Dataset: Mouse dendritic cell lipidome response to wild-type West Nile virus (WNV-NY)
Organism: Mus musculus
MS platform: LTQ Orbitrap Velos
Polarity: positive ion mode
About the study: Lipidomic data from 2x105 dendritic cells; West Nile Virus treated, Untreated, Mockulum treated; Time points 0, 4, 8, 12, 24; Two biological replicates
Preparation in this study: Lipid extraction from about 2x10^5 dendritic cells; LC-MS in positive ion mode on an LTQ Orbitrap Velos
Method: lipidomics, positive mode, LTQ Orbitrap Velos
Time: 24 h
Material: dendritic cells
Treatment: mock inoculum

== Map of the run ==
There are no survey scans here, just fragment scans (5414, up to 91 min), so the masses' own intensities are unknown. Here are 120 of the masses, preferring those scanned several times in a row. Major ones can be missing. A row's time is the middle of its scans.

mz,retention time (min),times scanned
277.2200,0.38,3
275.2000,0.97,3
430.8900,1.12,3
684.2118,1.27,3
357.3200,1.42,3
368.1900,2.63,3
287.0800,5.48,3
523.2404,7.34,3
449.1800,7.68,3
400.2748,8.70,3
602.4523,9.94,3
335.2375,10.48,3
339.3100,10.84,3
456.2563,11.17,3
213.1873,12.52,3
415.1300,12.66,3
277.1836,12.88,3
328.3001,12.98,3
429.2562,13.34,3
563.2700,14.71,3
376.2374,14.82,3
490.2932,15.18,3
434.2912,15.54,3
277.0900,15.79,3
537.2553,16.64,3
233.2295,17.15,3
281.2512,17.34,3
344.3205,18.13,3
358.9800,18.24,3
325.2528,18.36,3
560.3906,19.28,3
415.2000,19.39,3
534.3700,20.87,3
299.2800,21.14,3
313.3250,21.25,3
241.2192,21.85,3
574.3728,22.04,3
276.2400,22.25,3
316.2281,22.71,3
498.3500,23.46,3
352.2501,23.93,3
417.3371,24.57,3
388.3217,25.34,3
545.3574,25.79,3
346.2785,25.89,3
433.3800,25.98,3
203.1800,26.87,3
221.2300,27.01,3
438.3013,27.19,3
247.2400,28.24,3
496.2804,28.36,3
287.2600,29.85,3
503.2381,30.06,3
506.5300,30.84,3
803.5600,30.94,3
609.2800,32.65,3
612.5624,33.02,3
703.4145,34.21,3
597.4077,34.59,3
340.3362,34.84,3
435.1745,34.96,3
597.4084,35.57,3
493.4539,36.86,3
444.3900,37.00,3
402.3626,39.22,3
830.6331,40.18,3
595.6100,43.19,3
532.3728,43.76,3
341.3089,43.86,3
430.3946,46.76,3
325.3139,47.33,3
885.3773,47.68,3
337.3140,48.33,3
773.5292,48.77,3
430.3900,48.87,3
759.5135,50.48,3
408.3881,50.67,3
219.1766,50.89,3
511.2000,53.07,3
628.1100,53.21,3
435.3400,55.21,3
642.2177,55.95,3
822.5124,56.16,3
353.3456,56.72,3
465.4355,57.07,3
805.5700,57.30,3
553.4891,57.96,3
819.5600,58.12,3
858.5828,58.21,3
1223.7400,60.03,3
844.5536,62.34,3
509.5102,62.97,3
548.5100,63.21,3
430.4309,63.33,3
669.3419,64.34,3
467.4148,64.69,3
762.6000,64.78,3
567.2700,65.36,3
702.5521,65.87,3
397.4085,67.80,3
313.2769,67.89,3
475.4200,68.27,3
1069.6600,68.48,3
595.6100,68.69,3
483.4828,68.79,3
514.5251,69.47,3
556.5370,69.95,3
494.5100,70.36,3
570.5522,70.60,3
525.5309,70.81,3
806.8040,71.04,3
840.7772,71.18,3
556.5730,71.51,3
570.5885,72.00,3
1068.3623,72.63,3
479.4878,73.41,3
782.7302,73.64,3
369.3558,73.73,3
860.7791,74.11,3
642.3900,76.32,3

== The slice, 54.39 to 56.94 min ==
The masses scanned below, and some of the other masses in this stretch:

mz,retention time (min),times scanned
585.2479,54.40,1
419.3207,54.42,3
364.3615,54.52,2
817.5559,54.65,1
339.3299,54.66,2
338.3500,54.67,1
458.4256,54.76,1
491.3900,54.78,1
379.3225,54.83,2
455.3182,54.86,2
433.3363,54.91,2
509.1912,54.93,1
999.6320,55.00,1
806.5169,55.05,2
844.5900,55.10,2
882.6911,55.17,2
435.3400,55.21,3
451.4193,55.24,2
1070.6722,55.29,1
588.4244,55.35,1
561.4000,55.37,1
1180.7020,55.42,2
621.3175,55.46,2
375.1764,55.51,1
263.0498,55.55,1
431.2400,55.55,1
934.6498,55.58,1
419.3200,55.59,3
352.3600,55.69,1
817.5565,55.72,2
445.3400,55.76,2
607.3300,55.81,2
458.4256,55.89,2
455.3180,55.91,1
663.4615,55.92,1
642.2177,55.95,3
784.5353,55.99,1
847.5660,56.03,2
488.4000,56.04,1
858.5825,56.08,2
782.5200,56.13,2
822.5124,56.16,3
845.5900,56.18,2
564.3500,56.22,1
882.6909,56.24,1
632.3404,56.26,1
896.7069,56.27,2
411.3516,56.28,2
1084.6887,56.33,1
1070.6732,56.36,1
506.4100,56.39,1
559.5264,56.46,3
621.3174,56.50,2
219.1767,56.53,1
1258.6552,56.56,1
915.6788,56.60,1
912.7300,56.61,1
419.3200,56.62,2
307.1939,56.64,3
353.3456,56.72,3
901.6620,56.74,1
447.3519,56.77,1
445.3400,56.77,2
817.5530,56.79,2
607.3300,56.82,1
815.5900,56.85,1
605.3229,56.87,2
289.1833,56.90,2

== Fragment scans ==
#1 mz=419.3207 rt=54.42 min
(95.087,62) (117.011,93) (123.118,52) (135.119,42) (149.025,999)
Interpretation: Likely formula C26H42O4 ([M+H]+, ion C26H43O4+). Class: Benzene and substituted derivatives. A better scan would help confirm this.
Fragment ions: 95.087 = C7H11+; 123.118 = C9H15+; 135.119 = C10H15+; 149.025 = C8H5O3+

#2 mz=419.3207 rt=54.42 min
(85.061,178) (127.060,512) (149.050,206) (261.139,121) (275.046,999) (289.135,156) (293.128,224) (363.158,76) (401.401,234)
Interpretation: Ion formula probably C26H43O4+. A better scan would help confirm this. Much of the strong signal is not assigned to this ion.

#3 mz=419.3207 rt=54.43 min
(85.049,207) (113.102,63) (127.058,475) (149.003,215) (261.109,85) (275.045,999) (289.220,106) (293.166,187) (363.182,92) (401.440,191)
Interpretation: Ion formula probably C26H43O4+. A better scan would help confirm this. Much of the strong signal is not assigned to this ion.

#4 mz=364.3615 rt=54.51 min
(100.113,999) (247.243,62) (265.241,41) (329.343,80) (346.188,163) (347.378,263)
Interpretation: Ion formula probably C24H46NO+.
Fragment ions: 100.113 = C6H14N+

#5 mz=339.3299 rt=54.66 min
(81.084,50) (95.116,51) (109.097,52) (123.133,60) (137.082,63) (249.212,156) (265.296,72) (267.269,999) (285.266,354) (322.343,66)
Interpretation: Ion formula C22H43O2+; adduct and structure open. A better scan would help confirm this.

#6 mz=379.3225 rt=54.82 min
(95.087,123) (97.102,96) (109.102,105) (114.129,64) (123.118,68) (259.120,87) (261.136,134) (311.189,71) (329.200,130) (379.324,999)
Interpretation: Fragments with one fitting formula: 123.118 C9H15+, 114.129 C7H16N+, 109.102 C8H13+, 97.102 C7H13+, 95.087 C7H11+.

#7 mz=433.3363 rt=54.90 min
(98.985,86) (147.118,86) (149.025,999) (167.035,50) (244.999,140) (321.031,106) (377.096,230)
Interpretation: Fragments with one fitting formula: 147.118 C11H15+. Tentative formulas, best first: C27H45O4+, score 0.29.

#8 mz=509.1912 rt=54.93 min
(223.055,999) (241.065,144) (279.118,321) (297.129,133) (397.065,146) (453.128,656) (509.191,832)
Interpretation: Likely metal adduct ion.

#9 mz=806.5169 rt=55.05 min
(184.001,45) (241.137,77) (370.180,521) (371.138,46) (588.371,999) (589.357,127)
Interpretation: Likely formula C48H69N3O6 ([M+Na]+, ion C48H69N3NaO6+). Class: Benzene and substituted derivatives. A better scan would help confirm this.
Fragment ions: 241.137 = C15H17N2O+; 588.371 = C35H51NNaO5+

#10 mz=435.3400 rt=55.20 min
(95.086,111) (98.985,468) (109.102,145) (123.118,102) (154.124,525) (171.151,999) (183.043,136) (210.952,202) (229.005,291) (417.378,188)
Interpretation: Fragments with one fitting formula: 123.118 C9H15+, 109.102 C8H13+, 95.086 C7H11+.

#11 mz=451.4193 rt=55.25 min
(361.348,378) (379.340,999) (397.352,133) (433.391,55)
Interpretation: Ion formula C29H55O3+; adduct and structure open. A better scan would help confirm this. Much of the strong signal is not assigned to this ion.

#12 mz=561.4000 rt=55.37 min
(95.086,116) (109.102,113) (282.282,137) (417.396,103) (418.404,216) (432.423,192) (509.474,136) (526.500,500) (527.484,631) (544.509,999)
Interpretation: Fragments with one fitting formula: 109.102 C8H13+, 95.086 C7H11+.

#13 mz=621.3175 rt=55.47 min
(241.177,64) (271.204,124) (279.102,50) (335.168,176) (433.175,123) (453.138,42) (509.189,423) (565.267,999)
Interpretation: Ion formula C33H51O7P2+; adduct and structure open. A better scan would help confirm this.

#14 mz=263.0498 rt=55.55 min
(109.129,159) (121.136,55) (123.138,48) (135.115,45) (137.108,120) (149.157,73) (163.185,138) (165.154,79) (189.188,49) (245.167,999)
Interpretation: Ion formula probably C13H12O4P+. A better scan would help confirm this. Much of the strong signal is not assigned to this ion.

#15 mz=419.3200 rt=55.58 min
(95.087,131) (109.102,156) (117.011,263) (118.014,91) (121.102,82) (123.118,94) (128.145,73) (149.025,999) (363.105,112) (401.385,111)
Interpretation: Ion formula probably C26H43O4+. Class: Benzene and substituted derivatives.
Fragment ions: 95.087 = C7H11+; 109.102 = C8H13+; 121.102 = C9H13+; 123.118 = C9H15+; 149.025 = C8H5O3+

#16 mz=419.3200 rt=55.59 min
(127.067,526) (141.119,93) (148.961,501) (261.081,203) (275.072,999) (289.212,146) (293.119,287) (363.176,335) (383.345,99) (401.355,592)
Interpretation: Ion formula probably C26H43O4+. A better scan would help confirm this. Much of the strong signal is not assigned to this ion.

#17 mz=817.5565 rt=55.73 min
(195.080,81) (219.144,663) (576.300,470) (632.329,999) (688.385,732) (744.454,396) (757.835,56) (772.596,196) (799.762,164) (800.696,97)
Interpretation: Ion formula probably C48H73N4O7+. This ion alone may not settle the call.

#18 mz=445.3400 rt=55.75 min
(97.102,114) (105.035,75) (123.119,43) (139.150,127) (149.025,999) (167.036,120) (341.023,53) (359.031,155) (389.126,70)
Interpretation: Fragments with one fitting formula: 139.150 C10H19+, 97.102 C7H13+.

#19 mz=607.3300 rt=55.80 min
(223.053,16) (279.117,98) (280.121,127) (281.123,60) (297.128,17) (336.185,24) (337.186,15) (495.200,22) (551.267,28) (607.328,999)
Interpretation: Precursor loses C4H8 to 551.267.

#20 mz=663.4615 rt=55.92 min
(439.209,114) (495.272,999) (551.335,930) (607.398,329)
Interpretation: Likely Tris(2,4-di-tert-butylphenyl)phosphate, CC(C)(C)c1ccc(OP(=O)(Oc2ccc(C(C)(C)C)cc2C(C)(C)C)Oc2ccc(C(C)(C)C)cc2C(C)(C)C)c(C(C)(C)C)c1 (C42H63O4P, [M+H]+). Class: Organic phosphoric acids and derivatives.
Ranked candidates for C42H63O4P [M+H]+: Tris(2,4-di-tert-butylphenyl)phosphate, CC(C)(C)c1ccc(OP(=O)(Oc2ccc(C(C)(C)C)cc2C(C)(C)C)Oc2ccc(C(C)(C)C)cc2C(C)(C)C)c(C(C)(C)C)c1, p=80%; tris(3,5-ditert-butylphenyl) phosphate, CC(C)(C)c1cc(OP(=O)(Oc2cc(C(C)(C)C)cc(C(C)(C)C)c2)Oc2cc(C(C)(C)C)cc(C(C)(C)C)c2)cc(C(C)(C)C)c1, p=4%; none of these, p=16%
Fragment ions: 439.209 = C26H32O4P+; 495.272 = C30H40O4P+; 551.335 = C34H48O4P+; 607.398 = C38H56O4P+ (C4H8 lost)

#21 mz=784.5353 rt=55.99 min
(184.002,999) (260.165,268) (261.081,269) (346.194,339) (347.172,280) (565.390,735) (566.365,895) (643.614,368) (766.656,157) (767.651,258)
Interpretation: Ion formula probably C48H70N3O6+. This ion alone may not settle the call.
Fragment ions: 261.081 = C17H11NO2+•; 346.194 = C19H26N2O4+•; 347.172 = C26H21N+•; 566.365 = C33H48N3O5+

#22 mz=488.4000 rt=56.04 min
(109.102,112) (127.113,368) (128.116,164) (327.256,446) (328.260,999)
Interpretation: Ion formula C27H54NO6+; adduct and structure open.

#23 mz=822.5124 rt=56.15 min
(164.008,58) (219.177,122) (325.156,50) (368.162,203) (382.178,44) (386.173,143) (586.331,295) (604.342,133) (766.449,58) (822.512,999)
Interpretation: Likely formula C48H69N3O7 ([M+Na]+, ion C48H69N3NaO7+).
Ranked candidates for C48H69N3O7 [M+Na]+: CC(C)(C)c1cc(Cn2c(=O)n(Cc3cc(C(C)(C)C)c(O)c(C(C)(C)C)c3)c(=O)n(Cc3cc(C(C)(C)C)c(O)c(C(C)(C)CO)c3)c2=O)cc(C(C)(C)C)c1O (in silico), p=7%; CC(C)(C)c1cc(Cn2c(=O)n(Cc3cc(C(C)(C)C)c(O)c(C(C)(C)C)c3)c(=O)n(C(O)c3cc(C(C)(C)C)c(O)c(C(C)(C)C)c3)c2=O)cc(C(C)(C)C)c1O (in silico), p=4%; CC(C)(C)c1cc(Cn2c(=O)n(Cc3cc(C(C)(C)C)c(O)c(C(C)(C)C)c3)c(=O)n(Cc3cc(C(C)(C)C)c(O)c(C(C)(C)C)c3O)c2=O)cc(C(C)(C)C)c1O (in silico), p=4%; none of these, p=85%
Fragment ions: 164.008 = C4H3N3NaO3+; 219.177 = C15H23O+; 325.156 = C17H22N2NaO3+; 368.162 = C18H23N3NaO4+; 382.178 = C19H25N3NaO4+; 386.173 = C18H25N3NaO5+; 586.331 = C33H45N3NaO5+; 766.449 = C44H61N3NaO7+ (C4H8 lost); 822.512 = precursor

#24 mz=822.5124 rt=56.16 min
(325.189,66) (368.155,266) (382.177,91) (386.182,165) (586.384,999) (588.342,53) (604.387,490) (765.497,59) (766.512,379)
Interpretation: Likely formula C48H69N3O7 ([M+Na]+, ion C48H69N3NaO7+). A better scan would help confirm this.
Ranked candidates for C48H69N3O7 [M+Na]+: CC(C)(C)c1cc(Cn2c(=O)n(Cc3cc(C(C)(C)C)c(O)c(C(C)(C)C)c3)c(=O)n(Cc3cc(C(C)(C)C)c(O)c(C(C)(C)CO)c3)c2=O)cc(C(C)(C)C)c1O (in silico), p=5%; CC(C)(C)c1cc(Cn2c(=O)n(Cc3cc(C(C)(C)C)c(O)c(C(C)(C)C)c3)c(=O)n(C(O)c3cc(C(C)(C)C)c(O)c(C(C)(C)C)c3)c2=O)cc(C(C)(C)C)c1O (in silico), p=3%; CC(C)(C)c1cc(Cn2c(=O)n(Cc3cc(C(C)(C)C)c(O)c(C(C)(C)C)c3)c(=O)n(Cc3cc(C(C)(C)C)c(O)c(C(C)(C)C)c3O)c2=O)cc(C(C)(C)C)c1O (in silico), p=3%; none of these, p=89%
Fragment ions: 368.155 = C21H22NO5+; 382.177 = C19H25N3NaO4+; 586.384 = C38H49N3NaO+; 604.387 = C41H50NO3+; 766.512 = C47H69NNaO6+ (CN2O lost)

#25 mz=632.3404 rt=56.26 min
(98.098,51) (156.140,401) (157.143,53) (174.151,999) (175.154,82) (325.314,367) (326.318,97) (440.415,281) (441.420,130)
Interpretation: Fragments with one fitting formula: 156.140 C9H18NO+, 98.098 C6H12N+.

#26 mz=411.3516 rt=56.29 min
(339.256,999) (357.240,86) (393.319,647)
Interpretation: Ion formula probably C25H47O4+. A better scan would help confirm this.
Fragment ions: 339.256 = C20H35O4+ (C5H12 lost)

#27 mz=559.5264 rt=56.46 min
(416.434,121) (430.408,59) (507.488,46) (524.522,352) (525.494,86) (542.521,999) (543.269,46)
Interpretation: Likely inorganic or metal-containing ion.

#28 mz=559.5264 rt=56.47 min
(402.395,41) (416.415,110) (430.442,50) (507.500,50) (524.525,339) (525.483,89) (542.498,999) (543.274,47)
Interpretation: Ion formula probably C36H67N2O2+. A better scan would help confirm this.
Fragment ions: 525.483 = C35H61N2O+; 542.498 = C36H64NO2+ (NH3 lost)

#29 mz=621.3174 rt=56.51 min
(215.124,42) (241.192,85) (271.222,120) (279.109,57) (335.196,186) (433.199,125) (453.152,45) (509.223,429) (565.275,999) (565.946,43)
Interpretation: Ion formula C33H51O7P2+; adduct and structure open. A better scan would help confirm this. Much of the strong signal is not assigned to this ion.

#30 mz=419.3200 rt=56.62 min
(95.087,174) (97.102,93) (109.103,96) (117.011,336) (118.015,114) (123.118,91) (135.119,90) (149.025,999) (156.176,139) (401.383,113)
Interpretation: Ion formula probably C26H43O4+. Class: Benzene and substituted derivatives.
Fragment ions: 95.087 = C7H11+; 97.102 = C7H13+; 109.103 = C8H13+; 123.118 = C9H15+; 135.119 = C10H15+; 149.025 = C8H5O3+

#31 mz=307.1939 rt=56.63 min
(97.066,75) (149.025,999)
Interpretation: Tentative formulas, best first: C18H27O4+, score 0.64. Top candidate: [M+H]+ of C18H26O4. Under C18H27O4+: assigned ions: 149.025 C8H5O3+, 97.066 C6H9O+.

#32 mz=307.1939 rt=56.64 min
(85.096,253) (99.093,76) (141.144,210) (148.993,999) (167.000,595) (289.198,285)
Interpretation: Ion formula probably C18H27O4+. A better scan would help confirm this. Much of the strong signal is not assigned to this ion.

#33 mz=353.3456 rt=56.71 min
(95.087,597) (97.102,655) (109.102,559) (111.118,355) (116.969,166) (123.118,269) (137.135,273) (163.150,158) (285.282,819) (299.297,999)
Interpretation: Tentative formulas, best first: C23H45O2+, score 0.60. Top candidate: [M+H]+ of C23H44O2. Under C23H45O2+: peaks explained: 299.297 C19H39O2+, 285.282 C18H37O2+, 163.150 C12H19+, 137.135 C10H17+, 123.118 C9H15+, 111.118 C8H15+, 109.102 C8H13+, 97.102 C7H13+, 95.087 C7H11+.

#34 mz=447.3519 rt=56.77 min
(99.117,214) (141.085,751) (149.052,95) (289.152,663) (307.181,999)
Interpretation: Ion formula probably C28H47O4+. A better scan would help confirm this. Much of the strong signal is not assigned to this ion.

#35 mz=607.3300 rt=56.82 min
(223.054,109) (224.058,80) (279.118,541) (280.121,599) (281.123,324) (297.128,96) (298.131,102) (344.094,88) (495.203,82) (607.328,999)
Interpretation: No annotation.

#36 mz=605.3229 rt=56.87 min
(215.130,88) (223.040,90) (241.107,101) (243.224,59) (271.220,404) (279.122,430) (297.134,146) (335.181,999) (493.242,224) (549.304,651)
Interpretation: Ion formula C33H51O6P2+; adduct and structure open. A better scan would help confirm this.

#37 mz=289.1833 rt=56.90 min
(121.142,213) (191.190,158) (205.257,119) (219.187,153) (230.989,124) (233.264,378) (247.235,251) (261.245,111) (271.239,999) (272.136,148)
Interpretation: Ion formula probably C18H25O3+. A better scan would help confirm this. Much of the strong signal is not assigned to this ion.

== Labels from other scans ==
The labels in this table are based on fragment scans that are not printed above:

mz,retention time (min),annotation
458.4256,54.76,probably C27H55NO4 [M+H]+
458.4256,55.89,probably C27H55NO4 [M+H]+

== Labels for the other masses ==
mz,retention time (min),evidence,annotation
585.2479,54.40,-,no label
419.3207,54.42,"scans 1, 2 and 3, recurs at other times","probably C26H42O4 [M+H]+ (perhaps background, or a peak's tail)"
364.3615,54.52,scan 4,tentatively C24H46NO+
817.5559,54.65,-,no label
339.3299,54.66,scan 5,probably C22H43O2+
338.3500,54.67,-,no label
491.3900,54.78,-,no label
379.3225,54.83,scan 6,no label
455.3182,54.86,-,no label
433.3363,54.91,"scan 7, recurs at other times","no label (perhaps background, or a peak's tail)"
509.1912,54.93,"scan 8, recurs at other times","probably a metal adduct ion (perhaps background, or a peak's tail)"
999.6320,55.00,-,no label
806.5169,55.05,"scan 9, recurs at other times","probably C48H69N3O6 [M+Na]+ (perhaps background, or a peak's tail)"
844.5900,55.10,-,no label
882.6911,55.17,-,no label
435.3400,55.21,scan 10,no label
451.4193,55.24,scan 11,probably C29H55O3+ (the spectrum may be mixed)
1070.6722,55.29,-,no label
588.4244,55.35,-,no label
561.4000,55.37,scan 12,no label
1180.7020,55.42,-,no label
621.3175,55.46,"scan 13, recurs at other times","probably C33H51O7P2+ (perhaps background, or a peak's tail)"
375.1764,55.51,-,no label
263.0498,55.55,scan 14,tentatively C13H12O4P+ (the spectrum may be mixed)
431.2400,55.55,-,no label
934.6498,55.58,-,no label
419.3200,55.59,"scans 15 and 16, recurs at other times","tentatively C26H43O4+ (perhaps background, or a peak's tail)"
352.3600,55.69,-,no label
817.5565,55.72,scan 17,tentatively C48H73N4O7+
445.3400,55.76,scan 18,no label
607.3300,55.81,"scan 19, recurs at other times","no label (perhaps background, or a peak's tail)"
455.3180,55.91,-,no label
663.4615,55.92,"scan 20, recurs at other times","likely Tris(2,4-di-tert-butylphenyl)phosphate, C42H63O4P [M+H]+, usually a lab contaminant (perhaps background, or a peak's tail)"
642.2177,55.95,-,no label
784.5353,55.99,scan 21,tentatively C48H70N3O6+
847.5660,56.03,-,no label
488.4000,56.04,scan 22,probably C27H54NO6+
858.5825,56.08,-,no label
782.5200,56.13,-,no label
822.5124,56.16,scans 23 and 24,probably C48H69N3O7 [M+Na]+
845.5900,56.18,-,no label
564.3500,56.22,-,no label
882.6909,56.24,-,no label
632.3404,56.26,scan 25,no label
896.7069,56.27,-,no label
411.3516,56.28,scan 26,tentatively C25H47O4+
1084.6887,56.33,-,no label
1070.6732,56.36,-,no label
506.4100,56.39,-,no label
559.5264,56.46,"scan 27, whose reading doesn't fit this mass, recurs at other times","no label (perhaps background, or a peak's tail)"
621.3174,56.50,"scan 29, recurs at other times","probably C33H51O7P2+ (the spectrum may be mixed) (perhaps background, or a peak's tail)"
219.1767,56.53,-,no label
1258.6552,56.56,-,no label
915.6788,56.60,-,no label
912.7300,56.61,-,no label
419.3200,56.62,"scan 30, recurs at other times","tentatively C26H43O4+ (perhaps background, or a peak's tail)"
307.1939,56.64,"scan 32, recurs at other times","tentatively C18H27O4+ (the spectrum may be mixed) (perhaps background, or a peak's tail)"
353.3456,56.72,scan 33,no label
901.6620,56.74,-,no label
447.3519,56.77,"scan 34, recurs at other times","tentatively C28H47O4+ (the spectrum may be mixed) (perhaps background, or a peak's tail)"
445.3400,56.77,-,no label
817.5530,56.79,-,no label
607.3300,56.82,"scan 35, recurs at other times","no label (perhaps background, or a peak's tail)"
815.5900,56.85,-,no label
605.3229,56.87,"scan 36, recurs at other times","probably C33H51O6P2+ (perhaps background, or a peak's tail)"
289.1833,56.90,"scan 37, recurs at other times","tentatively C18H25O3+ (the spectrum may be mixed) (perhaps background, or a peak's tail)"